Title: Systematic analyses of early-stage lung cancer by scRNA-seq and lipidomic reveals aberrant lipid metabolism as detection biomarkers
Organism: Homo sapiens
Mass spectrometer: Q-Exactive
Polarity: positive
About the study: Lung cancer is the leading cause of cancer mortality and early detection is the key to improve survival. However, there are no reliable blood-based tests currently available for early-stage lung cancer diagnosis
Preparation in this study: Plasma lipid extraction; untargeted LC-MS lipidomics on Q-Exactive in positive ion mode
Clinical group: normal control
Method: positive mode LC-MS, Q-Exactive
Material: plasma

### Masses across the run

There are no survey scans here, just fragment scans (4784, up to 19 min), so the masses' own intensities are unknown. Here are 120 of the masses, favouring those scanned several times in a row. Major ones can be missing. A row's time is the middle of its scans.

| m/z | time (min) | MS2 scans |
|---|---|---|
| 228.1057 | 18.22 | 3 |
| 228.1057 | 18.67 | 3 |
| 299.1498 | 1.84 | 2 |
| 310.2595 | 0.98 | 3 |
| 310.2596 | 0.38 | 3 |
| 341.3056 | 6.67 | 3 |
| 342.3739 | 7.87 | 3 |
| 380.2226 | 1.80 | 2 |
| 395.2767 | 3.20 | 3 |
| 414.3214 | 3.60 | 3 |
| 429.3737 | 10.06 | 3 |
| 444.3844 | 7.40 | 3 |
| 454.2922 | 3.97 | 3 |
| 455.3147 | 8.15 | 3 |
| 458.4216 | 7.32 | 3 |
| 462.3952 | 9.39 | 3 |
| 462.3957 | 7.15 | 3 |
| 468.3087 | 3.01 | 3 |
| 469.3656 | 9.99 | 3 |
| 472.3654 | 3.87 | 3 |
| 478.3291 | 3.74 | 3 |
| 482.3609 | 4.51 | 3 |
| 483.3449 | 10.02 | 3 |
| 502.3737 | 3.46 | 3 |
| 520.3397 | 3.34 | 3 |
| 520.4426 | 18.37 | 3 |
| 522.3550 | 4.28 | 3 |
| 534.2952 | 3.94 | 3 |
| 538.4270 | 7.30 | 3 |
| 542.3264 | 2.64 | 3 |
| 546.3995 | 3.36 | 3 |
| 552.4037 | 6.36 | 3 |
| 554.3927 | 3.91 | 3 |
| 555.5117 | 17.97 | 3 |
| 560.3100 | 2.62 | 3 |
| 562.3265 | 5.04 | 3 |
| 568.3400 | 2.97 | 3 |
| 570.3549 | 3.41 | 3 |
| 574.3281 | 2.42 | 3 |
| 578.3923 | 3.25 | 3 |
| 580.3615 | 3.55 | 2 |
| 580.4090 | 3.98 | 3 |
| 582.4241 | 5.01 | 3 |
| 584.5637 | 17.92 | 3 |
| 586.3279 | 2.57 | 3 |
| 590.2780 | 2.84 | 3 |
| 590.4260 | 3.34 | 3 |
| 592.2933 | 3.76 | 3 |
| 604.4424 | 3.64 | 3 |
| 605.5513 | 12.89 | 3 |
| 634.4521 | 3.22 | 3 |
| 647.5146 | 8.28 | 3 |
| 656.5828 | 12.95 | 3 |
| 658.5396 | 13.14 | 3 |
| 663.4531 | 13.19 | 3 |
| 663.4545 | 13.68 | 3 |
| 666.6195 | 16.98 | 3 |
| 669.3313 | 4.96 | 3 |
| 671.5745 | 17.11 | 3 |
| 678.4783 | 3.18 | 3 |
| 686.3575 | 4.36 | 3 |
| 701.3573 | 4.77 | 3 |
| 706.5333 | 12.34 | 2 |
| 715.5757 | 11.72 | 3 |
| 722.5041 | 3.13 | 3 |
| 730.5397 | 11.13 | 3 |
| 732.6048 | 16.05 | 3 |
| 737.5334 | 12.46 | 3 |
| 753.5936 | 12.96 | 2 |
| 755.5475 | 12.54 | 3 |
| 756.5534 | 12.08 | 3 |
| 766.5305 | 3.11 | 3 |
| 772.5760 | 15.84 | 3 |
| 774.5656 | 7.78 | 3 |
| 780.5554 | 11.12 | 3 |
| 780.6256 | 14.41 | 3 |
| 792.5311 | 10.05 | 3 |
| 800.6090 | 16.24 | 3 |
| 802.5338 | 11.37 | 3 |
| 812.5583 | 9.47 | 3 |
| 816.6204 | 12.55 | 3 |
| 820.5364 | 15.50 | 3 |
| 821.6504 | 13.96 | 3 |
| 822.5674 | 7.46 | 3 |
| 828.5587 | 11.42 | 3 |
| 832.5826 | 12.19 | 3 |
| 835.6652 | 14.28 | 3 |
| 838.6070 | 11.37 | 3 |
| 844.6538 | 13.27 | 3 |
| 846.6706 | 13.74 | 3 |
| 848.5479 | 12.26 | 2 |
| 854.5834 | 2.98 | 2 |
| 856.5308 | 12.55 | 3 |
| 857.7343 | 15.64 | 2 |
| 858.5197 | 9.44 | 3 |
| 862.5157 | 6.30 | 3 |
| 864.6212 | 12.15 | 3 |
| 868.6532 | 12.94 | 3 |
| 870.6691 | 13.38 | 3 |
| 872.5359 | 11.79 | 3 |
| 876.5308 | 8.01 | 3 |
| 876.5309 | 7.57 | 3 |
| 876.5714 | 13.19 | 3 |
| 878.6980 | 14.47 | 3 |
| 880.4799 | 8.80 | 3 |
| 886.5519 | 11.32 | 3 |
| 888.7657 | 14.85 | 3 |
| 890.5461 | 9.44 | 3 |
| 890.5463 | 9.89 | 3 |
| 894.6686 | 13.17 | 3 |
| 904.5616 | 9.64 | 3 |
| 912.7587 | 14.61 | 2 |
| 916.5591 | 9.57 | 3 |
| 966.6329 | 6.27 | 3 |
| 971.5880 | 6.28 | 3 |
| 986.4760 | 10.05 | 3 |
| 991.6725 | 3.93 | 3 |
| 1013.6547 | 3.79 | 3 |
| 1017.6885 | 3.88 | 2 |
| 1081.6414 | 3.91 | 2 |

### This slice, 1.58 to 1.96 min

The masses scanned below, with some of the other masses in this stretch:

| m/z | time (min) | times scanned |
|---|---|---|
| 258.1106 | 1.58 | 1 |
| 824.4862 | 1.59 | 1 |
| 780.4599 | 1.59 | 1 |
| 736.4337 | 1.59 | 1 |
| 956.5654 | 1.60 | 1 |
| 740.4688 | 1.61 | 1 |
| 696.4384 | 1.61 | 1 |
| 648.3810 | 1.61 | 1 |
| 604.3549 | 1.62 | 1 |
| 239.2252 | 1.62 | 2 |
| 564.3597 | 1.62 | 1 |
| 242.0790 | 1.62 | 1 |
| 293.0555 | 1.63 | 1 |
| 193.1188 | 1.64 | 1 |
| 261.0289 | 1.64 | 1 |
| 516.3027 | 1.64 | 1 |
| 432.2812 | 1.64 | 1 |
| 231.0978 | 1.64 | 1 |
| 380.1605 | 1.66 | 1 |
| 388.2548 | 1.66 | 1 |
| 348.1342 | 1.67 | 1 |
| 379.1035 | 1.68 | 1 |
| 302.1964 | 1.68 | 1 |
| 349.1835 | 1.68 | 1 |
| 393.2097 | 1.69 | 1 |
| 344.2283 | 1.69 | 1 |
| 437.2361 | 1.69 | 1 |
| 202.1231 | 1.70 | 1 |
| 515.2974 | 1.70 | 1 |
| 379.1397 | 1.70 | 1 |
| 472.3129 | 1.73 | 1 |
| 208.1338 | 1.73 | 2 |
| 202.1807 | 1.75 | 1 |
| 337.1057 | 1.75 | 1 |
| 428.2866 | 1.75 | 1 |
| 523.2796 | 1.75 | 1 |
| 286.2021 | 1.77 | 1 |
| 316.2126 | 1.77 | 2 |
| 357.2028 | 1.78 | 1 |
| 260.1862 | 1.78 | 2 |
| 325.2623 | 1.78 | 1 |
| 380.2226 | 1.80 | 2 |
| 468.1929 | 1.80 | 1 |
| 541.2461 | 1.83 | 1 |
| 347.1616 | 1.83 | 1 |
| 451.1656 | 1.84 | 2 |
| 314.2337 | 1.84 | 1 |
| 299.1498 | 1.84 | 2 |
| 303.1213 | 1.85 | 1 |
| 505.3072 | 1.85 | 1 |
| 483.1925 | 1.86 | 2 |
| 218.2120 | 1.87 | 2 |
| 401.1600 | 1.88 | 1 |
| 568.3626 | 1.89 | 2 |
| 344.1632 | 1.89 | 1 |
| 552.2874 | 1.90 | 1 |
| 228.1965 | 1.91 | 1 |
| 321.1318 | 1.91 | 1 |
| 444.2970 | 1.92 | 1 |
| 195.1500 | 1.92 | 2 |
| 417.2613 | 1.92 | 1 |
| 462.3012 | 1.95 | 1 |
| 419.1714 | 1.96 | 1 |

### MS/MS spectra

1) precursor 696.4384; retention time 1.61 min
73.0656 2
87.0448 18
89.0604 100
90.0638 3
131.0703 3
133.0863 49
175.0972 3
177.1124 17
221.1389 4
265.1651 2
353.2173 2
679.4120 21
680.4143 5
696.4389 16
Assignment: Losses from the precursor: NH3 to 679.4120. [M+NH4]+ of C30H62O16, probably HO-PEG15-OH, OCCOCCOCCOCCOCCOCCOCCOCCOCCOCCOCCOCCOCCOCCOCCO. Confidence 0.87. Class: Organooxygen compounds.
Structure candidates for C30H62O16 [M+NH4]+, most likely first:
HO-PEG15-OH, OCCOCCOCCOCCOCCOCCOCCOCCOCCOCCOCCOCCOCCOCCOCCO: 0.87
something else: 0.13

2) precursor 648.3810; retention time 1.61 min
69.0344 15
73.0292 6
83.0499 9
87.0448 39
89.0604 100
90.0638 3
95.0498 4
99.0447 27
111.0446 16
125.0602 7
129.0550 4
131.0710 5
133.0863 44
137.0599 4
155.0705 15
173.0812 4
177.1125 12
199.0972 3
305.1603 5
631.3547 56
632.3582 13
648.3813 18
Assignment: Fragments: 631.3547 C28H55O15+, 89.0604 C4H9O2+. C28H58NO15+; most likely C28H54O15 as [M+NH4]+. No structure assigned. Confidence 0.92.
Structure candidates for C28H54O15 [M+NH4]+, most likely first:
OCCOCCOCCOCCOCCOCCOC1COC2C(OCCOCCOCCOCCOCCO)COC12 (in silico): 0.08
O=C(O)CCCCC(=O)OCCOCCOCCOCCOCCOCCOCCOCCOCCOCCOCCO: 0.05
something else: 0.87

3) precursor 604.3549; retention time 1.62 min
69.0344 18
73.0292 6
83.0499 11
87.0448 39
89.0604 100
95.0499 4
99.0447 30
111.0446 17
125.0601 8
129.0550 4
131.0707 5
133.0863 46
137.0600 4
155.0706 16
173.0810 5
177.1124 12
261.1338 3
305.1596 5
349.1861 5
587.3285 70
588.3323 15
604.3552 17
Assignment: C26H54NO14+; most likely C26H50O14 as [M+NH4]+. No structure assigned. Confidence 0.96.

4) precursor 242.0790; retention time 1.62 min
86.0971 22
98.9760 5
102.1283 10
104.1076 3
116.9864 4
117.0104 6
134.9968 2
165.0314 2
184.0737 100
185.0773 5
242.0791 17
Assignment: Ranked ion formulas (unconfirmed): C7H17NO6P+, score 0.57. Under C7H17NO6P+: assigned ions: 184.0737 C5H15NO4P+, 102.1283 C6H16N+, 86.0971 C5H12N+.

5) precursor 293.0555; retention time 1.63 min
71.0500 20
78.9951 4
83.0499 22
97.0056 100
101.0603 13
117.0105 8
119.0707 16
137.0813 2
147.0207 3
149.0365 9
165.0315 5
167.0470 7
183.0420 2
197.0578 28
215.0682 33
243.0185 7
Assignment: C7H19O8P2+; most likely C7H18O8P2 as [M+H]+. No structure assigned. Confidence 0.89. Class: Organic phosphonic acids and derivatives. A better scan would help confirm this.
Structure candidates for C7H18O8P2 [M+H]+, most likely first:
CP(=O)(O)OCC(CO)(CO)COP(C)(=O)O: 0.37
something else: 0.63

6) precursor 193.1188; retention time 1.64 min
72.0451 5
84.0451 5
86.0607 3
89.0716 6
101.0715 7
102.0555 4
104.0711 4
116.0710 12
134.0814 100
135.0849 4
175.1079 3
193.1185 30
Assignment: Assigned product ions: 134.0814 C5H12NO3+, 116.0710 C5H10NO2+, 101.0715 C4H9N2O+, 89.0716 C3H9N2O+, 84.0451 C4H6NO+, 72.0451 C3H6NO+. C7H17N2O4+; most likely C7H16N2O4 as [M+H]+. No structure assigned. Confidence 0.98. Class: Carboxylic acids and derivatives.
Structure candidates for C7H16N2O4 [M+H]+, most likely first:
NC(=O)CCNC(CO)(CO)CO: 0.49
something else: 0.51

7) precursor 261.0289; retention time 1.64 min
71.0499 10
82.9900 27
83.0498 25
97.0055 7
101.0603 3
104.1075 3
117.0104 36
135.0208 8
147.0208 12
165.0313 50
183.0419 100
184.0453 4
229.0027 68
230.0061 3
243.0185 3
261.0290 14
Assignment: Reads as calcium adduct ion (CaC8H13O7+). Confidence 0.67.

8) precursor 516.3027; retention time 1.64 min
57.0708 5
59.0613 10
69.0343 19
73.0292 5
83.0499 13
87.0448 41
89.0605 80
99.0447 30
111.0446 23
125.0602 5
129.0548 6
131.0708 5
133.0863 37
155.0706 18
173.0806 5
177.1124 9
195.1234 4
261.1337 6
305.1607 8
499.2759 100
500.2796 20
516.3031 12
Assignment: C22H46NO12+; most likely C22H42O12 as [M+NH4]+. No structure assigned. Confidence 0.91.
Structure candidates for C22H42O12 [M+NH4]+, most likely first:
OCCOCCOCCOCCOC1COC2C(OCCOCCOCCOCCO)COC12: 0.35
O=C(CCCCC(=O)OCCOCCOCCOCCO)OCCOCCOCCOCCO: 0.16
something else: 0.49

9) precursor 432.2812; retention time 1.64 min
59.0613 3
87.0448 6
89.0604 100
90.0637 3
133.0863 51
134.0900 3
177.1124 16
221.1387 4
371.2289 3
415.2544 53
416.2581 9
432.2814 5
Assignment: Losses from the precursor: NH3 to 415.2544. Fragment formulas: 415.2544 C18H39O10+, 89.0604 C4H9O2+. [M+NH4]+ of C18H38O10, probably Nonaethylene glycol, OCCOCCOCCOCCOCCOCCOCCOCCOCCO. Confidence 0.87. Class: Organooxygen compounds.
Structure candidates for C18H38O10 [M+NH4]+, most likely first:
Nonaethylene glycol, OCCOCCOCCOCCOCCOCCOCCOCCOCCO: 0.87
something else: 0.13

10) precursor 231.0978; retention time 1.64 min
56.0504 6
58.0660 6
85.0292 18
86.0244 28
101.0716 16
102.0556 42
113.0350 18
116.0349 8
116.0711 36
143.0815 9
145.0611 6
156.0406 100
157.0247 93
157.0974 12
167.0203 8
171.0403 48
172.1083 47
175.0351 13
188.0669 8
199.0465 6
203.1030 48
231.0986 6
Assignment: Losses from the precursor: CO to 203.1030, C4H8 to 175.0351, C2H2O3 to 157.0974, C5H7NO3 to 102.0556. Assigned ions: 203.1030 C8H15N2O4+, 171.0403 C6H7N2O4+, 157.0247 C5H5N2O4+. C9H15N2O5+; most likely C9H14N2O5 as [M+H]+. No structure assigned. Confidence 0.88. Class: Carboxylic acids and derivatives.

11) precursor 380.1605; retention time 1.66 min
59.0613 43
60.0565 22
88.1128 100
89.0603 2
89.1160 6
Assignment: Best ion formula, uncertain: C18H23FN3O5+. This ion alone may not settle the call. Confidence 0.85.

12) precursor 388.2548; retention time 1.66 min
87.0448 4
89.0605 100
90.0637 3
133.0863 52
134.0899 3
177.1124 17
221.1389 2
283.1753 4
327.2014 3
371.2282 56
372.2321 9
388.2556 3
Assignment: [M+NH4]+ of C16H34O9: Octaethylene glycol, OCCOCCOCCOCCOCCOCCOCCOCCO. Confidence 0.91. Class: Organooxygen compounds.
Structure candidates for C16H34O9 [M+NH4]+, most likely first:
Octaethylene glycol, OCCOCCOCCOCCOCCOCCOCCOCCO: 0.91
something else: 0.09

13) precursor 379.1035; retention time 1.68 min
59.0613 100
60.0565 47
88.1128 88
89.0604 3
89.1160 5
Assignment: Fragments with one fitting formula: 88.1128 C5H14N+, 59.0613 C2H7N2+. Ranked ion formulas (unconfirmed): C19H15N4O5+, score 0.19.

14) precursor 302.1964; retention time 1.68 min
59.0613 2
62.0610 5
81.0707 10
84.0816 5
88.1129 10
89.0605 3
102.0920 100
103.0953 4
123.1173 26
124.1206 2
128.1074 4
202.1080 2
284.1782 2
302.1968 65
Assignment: Assigned ions: 123.1173 C9H15+, 102.0920 C5H12NO+, 88.1129 C5H14N+. [M+H]+ of C15H27NO5; best candidate, uncertain: CC1(C)CC(OC(=O)CCC(=O)O)CC(C)(C)N1CCO. Confidence 0.64.
Structure candidates for C15H27NO5 [M+H]+, most likely first:
CC1(C)CC(OC(=O)CCC(=O)O)CC(C)(C)N1CCO: 0.64
CC1(C)CC(O)CC(C)(C)N1CCOC(=O)CCC(=O)O: 0.05
CCON1C(C)(C)CC(OC(=O)CCC(=O)O)CC1(C)C: 0.04
CC(O)N1C(C)(C)CC(OC(=O)CCC(=O)O)CC1(C)C: 0.03
something else: 0.24

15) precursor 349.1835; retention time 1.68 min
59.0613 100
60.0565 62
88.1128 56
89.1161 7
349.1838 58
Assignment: Best ion formula, uncertain: C14H30NaO8+. This ion alone may not settle the call. Some main peaks are unassigned, so the spectrum may be mixed.

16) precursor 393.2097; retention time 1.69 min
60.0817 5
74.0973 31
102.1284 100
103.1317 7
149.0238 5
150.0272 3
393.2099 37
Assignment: Appears at about the same time as scan 12, and the two masses fit one molecule, C16H34O9, as [M+NH4]+ there and [M+Na]+ here. That would make the ion C16H34NaO9+.

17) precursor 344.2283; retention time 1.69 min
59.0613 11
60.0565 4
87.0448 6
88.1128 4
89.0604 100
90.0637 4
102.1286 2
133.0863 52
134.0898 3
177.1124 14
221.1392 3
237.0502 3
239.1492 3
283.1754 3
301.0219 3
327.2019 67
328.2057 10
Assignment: Peaks explained: 327.2019 C14H31O8+, 89.0604 C4H9O2+. [M+NH4]+ of C14H30O8: heptaethylene glycol, OCCOCCOCCOCCOCCOCCOCCO. Confidence 0.95. Class: Organooxygen compounds.
Structure candidates for C14H30O8 [M+NH4]+, most likely first:
heptaethylene glycol, OCCOCCOCCOCCOCCOCCOCCO: 0.95
something else: 0.05

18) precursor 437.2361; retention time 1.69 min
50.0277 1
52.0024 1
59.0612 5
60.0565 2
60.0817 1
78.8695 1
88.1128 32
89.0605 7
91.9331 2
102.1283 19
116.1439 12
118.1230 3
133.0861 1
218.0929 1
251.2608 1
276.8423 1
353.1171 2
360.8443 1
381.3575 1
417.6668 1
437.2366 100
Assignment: Appears at about the same time as scan 9, and the two masses fit one molecule, C18H38O10, as [M+NH4]+ there and [M+Na]+ here. Going by this scan only: Fragments with one fitting formula: 116.1439 C7H18N+, 102.1283 C6H16N+, 89.0605 C4H9O2+, 88.1128 C5H14N+, 59.0612 C2H7N2+. Commonly read as 89.0605 (polyethylene glycol unit), though other structures fit.

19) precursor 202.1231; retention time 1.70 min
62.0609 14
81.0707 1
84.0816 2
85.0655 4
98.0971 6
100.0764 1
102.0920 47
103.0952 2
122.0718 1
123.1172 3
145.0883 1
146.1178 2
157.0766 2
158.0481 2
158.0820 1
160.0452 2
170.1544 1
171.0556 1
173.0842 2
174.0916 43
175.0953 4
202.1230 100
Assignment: Losses from the precursor: C2H4 to 174.0916. C13H16NO+; most likely C13H15NO as [M+H]+. No structure assigned. Confidence 0.75. Class: Quinolines and derivatives.
Structure candidates for C13H15NO [M+H]+, most likely first:
6-ethoxy-2,4-dimethylquinoline, CCOc1ccc2nc(C)cc(C)c2c1: 0.46
something else: 0.54

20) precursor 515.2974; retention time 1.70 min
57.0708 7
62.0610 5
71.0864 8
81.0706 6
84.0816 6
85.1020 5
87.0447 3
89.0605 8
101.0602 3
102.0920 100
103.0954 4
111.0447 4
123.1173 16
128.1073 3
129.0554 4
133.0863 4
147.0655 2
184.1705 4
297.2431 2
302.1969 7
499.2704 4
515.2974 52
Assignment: Fragments with one fitting formula: 123.1173 C9H15+, 89.0605 C4H9O2+, 81.0706 C6H9+, 71.0864 C5H11+, 57.0708 C4H9+. Ranked ion formulas (unconfirmed): C25H43N2O9+, score 0.09.

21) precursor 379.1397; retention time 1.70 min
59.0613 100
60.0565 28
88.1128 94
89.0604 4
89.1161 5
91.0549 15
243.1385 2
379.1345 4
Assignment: Fragments with one fitting formula: 91.0549 C7H7+, 88.1128 C5H14N+, 59.0613 C2H7N2+. Ranked ion formulas (unconfirmed): C20H19N4O4+, score 0.35.

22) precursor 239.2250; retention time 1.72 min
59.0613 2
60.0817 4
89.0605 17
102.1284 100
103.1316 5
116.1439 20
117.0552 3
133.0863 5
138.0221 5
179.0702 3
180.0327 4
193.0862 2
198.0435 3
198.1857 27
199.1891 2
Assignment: Fragments with one fitting formula: 116.1439 C7H18N+, 102.1284 C6H16N+.

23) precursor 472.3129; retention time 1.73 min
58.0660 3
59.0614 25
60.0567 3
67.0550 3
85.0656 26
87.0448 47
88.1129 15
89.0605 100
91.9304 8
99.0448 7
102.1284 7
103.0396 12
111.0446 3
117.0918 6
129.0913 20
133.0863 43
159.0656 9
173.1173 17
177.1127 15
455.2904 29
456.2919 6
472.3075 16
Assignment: Losses from the precursor: NH3 to 455.2904. Fragments: 455.2904 C21H43O10+, 133.0863 C6H13O3+, 129.0913 C7H13O2+, 89.0605 C4H9O2+, 87.0448 C4H7O2+, 85.0656 C5H9O+. [M+NH4]+ of C21H42O10; best candidate, uncertain: C=CCOCCOCCOCCOCCOCCOCCOCCOCCOCCO. Confidence 0.52. Class: Organooxygen compounds.
Structure candidates for C21H42O10 [M+NH4]+, most likely first:
C=CCOCCOCCOCCOCCOCCOCCOCCOCCOCCO: 0.52
C=CCC(O)COCCOCCOCCOCCOCCOCCOCCOCCO: 0.03
something else: 0.45

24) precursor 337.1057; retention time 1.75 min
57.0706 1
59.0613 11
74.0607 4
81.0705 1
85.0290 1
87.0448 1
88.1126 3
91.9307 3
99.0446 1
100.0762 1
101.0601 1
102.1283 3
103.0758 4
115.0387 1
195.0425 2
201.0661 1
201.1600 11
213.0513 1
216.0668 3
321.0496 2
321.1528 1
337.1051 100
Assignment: Fragments with one fitting formula: 102.1283 C6H16N+, 88.1126 C5H14N+, 87.0448 C4H7O2+, 74.0607 C3H8NO+, 59.0613 C2H7N2+.

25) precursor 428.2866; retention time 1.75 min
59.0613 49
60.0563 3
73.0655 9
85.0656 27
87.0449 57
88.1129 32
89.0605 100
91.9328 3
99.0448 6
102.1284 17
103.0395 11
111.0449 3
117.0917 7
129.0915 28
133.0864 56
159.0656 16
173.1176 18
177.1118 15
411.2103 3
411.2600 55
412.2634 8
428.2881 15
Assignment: Losses from the precursor: NH3 to 411.2600. Best ion formula, uncertain: C19H42NO9+. Confidence 0.86.

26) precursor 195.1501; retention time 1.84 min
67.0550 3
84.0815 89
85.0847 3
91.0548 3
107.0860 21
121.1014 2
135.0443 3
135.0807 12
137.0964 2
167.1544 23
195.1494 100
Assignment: Fragment formulas: 167.1544 C10H19N2+, 84.0815 C5H10N+. Composition C11H19N2O+; not identified further. Confidence 0.99.

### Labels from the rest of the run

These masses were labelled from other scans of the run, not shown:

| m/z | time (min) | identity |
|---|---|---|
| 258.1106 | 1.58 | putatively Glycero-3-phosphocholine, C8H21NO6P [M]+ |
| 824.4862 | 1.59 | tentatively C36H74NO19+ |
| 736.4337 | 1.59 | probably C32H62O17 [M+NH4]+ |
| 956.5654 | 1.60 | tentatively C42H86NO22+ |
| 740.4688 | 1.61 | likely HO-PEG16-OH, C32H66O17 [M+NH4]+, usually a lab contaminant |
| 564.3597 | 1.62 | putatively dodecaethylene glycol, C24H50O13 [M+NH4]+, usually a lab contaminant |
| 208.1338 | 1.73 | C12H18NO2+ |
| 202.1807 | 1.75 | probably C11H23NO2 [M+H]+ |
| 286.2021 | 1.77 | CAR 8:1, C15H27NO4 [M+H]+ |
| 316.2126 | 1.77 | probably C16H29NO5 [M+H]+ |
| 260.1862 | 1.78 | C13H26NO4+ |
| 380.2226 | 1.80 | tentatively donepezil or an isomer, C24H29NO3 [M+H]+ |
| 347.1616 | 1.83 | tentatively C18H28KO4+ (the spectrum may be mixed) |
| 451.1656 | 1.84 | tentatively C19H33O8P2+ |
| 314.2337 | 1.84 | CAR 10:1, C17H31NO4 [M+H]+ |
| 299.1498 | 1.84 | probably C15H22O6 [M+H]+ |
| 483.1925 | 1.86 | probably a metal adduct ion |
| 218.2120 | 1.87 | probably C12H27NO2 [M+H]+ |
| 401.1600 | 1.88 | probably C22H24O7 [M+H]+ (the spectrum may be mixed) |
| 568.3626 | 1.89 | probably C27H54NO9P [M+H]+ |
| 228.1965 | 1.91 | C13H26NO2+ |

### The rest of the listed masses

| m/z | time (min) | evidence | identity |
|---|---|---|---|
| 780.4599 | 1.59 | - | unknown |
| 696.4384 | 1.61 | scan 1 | likely HO-PEG15-OH, C30H62O16 [M+NH4]+, usually a lab contaminant |
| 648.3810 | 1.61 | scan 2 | probably C28H54O15 [M+NH4]+ |
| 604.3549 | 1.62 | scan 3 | probably C26H50O14 [M+NH4]+ |
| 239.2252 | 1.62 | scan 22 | unknown |
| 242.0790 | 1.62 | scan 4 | unknown |
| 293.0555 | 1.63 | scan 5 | probably C7H18O8P2 [M+H]+ |
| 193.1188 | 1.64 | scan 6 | probably C7H16N2O4 [M+H]+ |
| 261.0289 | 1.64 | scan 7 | probably a calcium adduct ion |
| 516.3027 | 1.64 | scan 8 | probably C22H42O12 [M+NH4]+ |
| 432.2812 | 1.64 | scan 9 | likely Nonaethylene glycol, C18H38O10 [M+NH4]+, usually a lab contaminant |
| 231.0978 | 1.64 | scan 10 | probably C9H14N2O5 [M+H]+ |
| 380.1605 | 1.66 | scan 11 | tentatively C18H23FN3O5+ |
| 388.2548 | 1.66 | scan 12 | Octaethylene glycol, C16H34O9 [M+NH4]+, usually a lab contaminant |
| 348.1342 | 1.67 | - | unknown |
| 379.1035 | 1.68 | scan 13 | unknown |
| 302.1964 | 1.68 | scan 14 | tentatively CC1(C)CC(OC(=O)CCC(=O)O)CC(C)(C)N1CCO, C15H27NO5 [M+H]+, usually a lab contaminant |
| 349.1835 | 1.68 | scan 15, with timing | probably [M+Na]+ of the molecule that gives 344.2283 (heptaethylene glycol), usually a lab contaminant |
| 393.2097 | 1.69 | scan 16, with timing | probably [M+Na]+ of the molecule that gives 388.2548 (Octaethylene glycol), usually a lab contaminant |
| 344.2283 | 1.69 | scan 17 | heptaethylene glycol, C14H30O8 [M+NH4]+, usually a lab contaminant |
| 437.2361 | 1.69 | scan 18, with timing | probably [M+Na]+ of the molecule that gives 432.2812 (likely Nonaethylene glycol), usually a lab contaminant |
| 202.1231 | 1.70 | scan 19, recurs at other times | probably C13H15NO [M+H]+ (perhaps background, or a peak's tail) |
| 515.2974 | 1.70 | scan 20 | unknown |
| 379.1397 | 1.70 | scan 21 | unknown |
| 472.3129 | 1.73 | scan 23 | tentatively C=CCOCCOCCOCCOCCOCCOCCOCCOCCOCCO, C21H42O10 [M+NH4]+, usually a lab contaminant |
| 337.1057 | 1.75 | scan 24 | unknown |
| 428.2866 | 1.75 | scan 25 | tentatively C19H42NO9+ |
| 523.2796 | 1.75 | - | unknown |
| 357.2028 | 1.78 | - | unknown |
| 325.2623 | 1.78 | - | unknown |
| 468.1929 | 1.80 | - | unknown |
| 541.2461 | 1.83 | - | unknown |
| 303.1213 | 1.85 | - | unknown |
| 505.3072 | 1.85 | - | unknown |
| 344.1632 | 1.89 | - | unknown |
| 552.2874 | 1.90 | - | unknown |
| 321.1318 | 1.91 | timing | probably [M+Na]+ of the molecule that gives 299.1498 (C15H22O6) |
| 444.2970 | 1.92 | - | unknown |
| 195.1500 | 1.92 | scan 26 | C11H19N2O+ |
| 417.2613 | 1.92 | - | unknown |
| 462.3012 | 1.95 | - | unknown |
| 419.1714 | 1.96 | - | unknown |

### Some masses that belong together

- At 1.64 min, 2 masses probably come from one molecule, likely Nonaethylene glycol (C18H38O10), usually a lab contaminant: 432.2812 [M+NH4]+ and 437.2361 [M+Na]+.
- At 1.66 min, 2 masses probably come from one molecule, Octaethylene glycol (C16H34O9), usually a lab contaminant: 388.2548 [M+NH4]+ and 393.2097 [M+Na]+.
- At 1.69 min, 2 masses probably come from one molecule, heptaethylene glycol (C14H30O8), usually a lab contaminant: 344.2283 [M+NH4]+ and 349.1835 [M+Na]+.
- At 1.84 min, 2 masses probably come from one molecule, C15H22O6: 299.1498 [M+H]+ and 321.1318 [M+Na]+.